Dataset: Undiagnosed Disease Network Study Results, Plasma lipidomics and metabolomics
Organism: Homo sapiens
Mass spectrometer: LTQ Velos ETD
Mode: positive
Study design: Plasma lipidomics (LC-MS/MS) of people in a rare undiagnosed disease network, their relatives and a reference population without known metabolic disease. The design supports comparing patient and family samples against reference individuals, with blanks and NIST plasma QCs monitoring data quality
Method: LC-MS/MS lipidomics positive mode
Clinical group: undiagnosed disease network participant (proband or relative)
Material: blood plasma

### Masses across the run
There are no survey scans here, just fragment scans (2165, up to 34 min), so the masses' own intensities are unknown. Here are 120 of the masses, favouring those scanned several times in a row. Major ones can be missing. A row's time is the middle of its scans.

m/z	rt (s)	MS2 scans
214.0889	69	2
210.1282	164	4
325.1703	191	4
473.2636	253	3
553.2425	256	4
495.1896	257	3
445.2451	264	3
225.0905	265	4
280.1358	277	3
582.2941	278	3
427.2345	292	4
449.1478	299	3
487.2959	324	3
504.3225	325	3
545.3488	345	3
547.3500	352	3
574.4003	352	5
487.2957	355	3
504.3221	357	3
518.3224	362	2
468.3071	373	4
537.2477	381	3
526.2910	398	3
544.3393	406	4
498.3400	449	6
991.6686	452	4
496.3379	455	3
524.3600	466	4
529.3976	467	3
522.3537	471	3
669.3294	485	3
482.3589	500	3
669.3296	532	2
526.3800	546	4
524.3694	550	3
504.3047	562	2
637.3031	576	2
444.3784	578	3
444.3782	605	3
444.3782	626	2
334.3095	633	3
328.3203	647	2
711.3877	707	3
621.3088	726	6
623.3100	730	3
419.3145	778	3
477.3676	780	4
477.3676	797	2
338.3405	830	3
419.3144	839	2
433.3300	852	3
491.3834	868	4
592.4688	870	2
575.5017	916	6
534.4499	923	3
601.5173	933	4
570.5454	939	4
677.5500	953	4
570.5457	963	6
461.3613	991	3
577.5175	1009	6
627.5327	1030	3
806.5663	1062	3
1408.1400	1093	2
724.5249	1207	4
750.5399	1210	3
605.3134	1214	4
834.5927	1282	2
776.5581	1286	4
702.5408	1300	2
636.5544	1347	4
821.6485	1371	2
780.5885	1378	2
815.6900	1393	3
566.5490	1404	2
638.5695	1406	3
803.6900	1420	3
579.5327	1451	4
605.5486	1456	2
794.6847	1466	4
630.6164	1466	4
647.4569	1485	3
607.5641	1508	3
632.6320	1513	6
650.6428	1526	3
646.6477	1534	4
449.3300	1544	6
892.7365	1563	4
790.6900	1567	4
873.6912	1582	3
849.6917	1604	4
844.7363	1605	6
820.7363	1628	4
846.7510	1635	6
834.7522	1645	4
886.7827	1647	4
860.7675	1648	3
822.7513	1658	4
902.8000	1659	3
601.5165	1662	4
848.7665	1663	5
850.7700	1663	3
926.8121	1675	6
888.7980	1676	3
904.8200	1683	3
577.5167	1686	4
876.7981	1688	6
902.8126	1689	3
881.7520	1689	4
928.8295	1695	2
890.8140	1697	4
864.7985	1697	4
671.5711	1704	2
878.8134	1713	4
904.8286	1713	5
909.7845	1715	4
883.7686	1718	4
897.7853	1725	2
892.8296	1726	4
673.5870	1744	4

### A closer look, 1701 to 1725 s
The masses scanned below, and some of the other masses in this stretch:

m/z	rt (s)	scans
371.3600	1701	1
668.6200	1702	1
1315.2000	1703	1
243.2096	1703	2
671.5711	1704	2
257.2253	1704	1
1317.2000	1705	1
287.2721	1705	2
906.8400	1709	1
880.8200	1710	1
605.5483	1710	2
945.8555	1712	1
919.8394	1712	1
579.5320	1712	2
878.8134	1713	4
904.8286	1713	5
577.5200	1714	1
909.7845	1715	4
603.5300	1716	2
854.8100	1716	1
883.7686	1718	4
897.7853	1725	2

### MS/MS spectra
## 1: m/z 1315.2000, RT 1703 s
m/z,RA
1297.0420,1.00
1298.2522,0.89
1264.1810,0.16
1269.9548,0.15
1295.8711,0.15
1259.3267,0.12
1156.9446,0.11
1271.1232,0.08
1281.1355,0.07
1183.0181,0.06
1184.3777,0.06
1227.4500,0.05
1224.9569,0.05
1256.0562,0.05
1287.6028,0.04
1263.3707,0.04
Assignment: Composition C90H156NO4+; not identified further. This ion alone may not settle the call. Much of the strong signal is not assigned to this ion.

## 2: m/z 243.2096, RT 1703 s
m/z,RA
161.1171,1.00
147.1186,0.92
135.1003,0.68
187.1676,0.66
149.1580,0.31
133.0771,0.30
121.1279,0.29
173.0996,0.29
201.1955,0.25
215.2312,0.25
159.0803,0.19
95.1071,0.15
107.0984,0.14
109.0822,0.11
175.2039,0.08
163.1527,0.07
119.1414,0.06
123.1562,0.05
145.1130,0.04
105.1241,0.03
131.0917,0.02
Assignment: Composition C18H27+; not identified further. A better scan would help confirm this. Much of the strong signal is not assigned to this ion.

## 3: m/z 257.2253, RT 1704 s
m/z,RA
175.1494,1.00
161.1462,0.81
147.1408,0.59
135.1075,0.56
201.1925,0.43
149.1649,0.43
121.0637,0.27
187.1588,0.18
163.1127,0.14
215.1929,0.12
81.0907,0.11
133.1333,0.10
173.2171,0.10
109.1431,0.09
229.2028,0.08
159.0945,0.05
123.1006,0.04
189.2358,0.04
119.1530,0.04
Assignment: Composition C19H29+; not identified further. A better scan would help confirm this. Much of the strong signal is not assigned to this ion.

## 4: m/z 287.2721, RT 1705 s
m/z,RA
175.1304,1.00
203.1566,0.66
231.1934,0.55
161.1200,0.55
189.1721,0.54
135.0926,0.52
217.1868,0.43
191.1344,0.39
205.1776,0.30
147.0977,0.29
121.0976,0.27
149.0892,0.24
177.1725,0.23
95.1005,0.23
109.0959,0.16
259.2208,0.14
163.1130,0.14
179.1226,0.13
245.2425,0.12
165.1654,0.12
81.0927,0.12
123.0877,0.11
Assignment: Composition C21H35+; not identified further. A better scan would help confirm this. Much of the strong signal is not assigned to this ion.

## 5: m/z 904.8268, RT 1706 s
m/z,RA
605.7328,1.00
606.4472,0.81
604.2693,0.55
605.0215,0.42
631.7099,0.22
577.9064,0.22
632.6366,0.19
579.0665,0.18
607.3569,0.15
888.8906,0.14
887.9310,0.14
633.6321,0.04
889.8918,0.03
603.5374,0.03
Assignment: Composition C57H110NO6+; not identified further. A better scan would help confirm this. Much of the strong signal is not assigned to this ion.

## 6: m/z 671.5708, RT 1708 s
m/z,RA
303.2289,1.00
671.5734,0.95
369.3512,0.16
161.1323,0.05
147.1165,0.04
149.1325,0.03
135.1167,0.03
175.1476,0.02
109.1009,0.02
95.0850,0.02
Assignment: A weak lead: CE 18:2, C45H76O2, [M+Na]+.

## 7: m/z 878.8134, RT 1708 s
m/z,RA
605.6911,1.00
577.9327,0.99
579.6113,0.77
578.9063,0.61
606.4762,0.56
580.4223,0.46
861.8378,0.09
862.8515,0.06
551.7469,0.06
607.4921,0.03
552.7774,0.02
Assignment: Best ion formula, uncertain: C55H108NO6+. A better scan would help confirm this. Much of the strong signal is not assigned to this ion.

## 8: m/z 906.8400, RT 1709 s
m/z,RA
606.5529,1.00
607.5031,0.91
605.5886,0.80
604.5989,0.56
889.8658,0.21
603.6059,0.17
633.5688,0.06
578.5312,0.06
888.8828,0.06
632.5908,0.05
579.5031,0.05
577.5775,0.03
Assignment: Best ion formula, uncertain: C57H110NO6+. What was isolated is the M+2 isotope of that ion.

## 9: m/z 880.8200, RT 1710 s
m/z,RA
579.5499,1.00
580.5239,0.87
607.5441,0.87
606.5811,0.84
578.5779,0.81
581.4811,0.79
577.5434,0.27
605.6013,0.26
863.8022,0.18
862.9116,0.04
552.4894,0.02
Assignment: Best ion formula, uncertain: C55H108NO6+. What was isolated is the M+2 isotope of that ion.

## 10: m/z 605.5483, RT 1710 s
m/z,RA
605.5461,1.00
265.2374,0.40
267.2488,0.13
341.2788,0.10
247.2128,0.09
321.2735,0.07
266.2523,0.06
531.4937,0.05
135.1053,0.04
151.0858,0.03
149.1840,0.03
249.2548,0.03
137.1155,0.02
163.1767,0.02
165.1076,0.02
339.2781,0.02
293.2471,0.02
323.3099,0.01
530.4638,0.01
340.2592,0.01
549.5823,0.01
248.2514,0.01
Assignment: Composition C39H73O4+; not identified further. A better scan would help confirm this.

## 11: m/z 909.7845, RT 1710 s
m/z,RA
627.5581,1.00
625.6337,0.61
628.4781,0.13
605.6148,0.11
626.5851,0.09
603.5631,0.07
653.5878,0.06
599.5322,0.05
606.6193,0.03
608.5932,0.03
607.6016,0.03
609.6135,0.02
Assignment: Composition C57H106NaO6+; not identified further. A better scan would help confirm this.

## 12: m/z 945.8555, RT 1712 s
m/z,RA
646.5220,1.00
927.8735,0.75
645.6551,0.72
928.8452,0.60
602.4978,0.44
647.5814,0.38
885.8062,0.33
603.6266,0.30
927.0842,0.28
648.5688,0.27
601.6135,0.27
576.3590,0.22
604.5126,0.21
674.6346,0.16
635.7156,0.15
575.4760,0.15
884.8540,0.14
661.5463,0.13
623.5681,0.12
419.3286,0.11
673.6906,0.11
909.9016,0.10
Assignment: Best ion formula, uncertain: C59H113N2O6+. This ion alone may not settle the call.

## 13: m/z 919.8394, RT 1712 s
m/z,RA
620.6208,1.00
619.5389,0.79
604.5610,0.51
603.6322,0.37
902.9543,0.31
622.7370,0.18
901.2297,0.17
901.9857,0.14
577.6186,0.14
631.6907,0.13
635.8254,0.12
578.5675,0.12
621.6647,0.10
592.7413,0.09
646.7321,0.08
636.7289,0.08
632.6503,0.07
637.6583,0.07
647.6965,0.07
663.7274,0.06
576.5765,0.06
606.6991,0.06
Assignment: Best ion formula, uncertain: C57H111N2O6+. This ion alone may not settle the call.

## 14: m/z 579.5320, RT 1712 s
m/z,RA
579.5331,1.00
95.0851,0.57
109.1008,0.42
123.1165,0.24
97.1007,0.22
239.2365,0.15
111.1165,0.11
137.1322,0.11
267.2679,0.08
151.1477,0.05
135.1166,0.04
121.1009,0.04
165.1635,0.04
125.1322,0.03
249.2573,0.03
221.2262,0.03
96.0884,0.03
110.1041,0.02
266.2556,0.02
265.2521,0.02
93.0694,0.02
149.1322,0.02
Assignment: Best ion formula, uncertain: C37H71O4+.

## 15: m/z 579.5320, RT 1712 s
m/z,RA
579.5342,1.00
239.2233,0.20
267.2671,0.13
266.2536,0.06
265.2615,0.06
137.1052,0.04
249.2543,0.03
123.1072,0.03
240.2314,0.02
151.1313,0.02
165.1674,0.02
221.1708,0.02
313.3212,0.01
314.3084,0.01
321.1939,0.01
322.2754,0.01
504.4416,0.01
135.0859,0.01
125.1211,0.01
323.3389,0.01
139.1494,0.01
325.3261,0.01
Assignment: Composition C37H71O4+; not identified further. A better scan would help confirm this.

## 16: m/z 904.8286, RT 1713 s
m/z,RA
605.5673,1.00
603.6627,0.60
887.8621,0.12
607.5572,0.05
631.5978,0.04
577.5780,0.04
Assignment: Best ion formula, uncertain: C57H110NO6+. A better scan would help confirm this.

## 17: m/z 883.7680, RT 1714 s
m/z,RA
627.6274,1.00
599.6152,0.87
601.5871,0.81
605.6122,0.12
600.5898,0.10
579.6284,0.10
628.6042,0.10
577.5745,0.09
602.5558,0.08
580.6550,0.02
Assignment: C55H104NaO6+; most likely C55H104O6 as [M+Na]+. No structure assigned. Likely class: Glycerolipids. A better scan would help confirm this.

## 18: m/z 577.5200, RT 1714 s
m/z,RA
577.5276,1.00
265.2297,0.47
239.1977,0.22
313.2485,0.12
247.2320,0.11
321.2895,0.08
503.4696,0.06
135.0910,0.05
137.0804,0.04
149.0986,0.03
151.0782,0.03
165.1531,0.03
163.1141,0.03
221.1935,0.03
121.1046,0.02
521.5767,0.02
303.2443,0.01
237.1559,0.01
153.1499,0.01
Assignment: Small ions: 137.0804 C5H13O4+, 135.0910 C8H11N2+. No confident formula. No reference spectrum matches.

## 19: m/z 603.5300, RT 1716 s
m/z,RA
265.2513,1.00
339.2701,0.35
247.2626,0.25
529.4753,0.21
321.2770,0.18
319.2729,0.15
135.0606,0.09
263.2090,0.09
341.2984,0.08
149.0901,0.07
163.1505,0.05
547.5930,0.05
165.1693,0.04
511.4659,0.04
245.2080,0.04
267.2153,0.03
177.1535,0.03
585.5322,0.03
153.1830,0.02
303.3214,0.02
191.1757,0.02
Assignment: C39H71O4+; most likely C39H72O5 as [M+H-H2O]+. No structure assigned. Likely class: Glycerolipids. A better scan would help confirm this.

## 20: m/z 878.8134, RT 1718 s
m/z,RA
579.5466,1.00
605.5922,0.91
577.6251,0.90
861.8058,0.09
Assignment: Best ion formula, uncertain: C55H108NO6+.

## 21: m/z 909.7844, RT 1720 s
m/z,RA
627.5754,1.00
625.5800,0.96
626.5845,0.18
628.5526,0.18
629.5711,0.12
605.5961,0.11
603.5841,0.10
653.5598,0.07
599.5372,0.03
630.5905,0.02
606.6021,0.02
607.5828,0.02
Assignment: Composition C57H106NaO6+; not identified further. A better scan would help confirm this.

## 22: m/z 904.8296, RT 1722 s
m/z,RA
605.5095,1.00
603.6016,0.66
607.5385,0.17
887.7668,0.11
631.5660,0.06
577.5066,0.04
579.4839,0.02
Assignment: Composition C57H110NO6+; not identified further. A better scan would help confirm this.

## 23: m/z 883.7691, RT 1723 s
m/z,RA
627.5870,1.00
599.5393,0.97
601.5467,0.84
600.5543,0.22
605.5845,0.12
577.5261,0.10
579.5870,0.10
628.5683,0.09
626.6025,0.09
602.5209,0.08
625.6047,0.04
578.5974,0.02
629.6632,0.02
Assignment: Composition C55H104NaO6+; not identified further. A better scan would help confirm this.

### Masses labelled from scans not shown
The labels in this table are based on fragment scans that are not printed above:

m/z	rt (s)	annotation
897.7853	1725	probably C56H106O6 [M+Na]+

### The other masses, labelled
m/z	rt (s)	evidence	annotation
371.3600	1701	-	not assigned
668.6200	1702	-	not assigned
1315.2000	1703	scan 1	probably C90H156NO4+ (the spectrum may be mixed)
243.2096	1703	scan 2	probably C18H27+ (the spectrum may be mixed)
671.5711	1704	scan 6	tentatively CE 18:2, C45H76O2 [M+Na]+
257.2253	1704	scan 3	probably C19H29+ (the spectrum may be mixed)
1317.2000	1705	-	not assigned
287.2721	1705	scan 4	probably C21H35+ (the spectrum may be mixed)
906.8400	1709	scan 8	perhaps an isotope peak of C57H110NO6+
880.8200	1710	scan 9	perhaps an isotope peak of C55H108NO6+
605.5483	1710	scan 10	probably C39H73O4+
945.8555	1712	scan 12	tentatively C59H113N2O6+
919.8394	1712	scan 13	tentatively C57H111N2O6+
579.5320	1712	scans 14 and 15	tentatively C37H71O4+
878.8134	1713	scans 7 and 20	tentatively C55H108NO6+ (the spectrum may be mixed)
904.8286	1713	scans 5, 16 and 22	probably C57H110NO6+ (the spectrum may be mixed)
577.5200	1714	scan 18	not assigned
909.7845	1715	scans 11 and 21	probably C57H106NaO6+
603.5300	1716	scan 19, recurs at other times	probably C39H72O5 [M+H-H2O]+ (perhaps background, or a peak's tail)
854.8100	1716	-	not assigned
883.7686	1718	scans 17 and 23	probably C55H104O6 [M+Na]+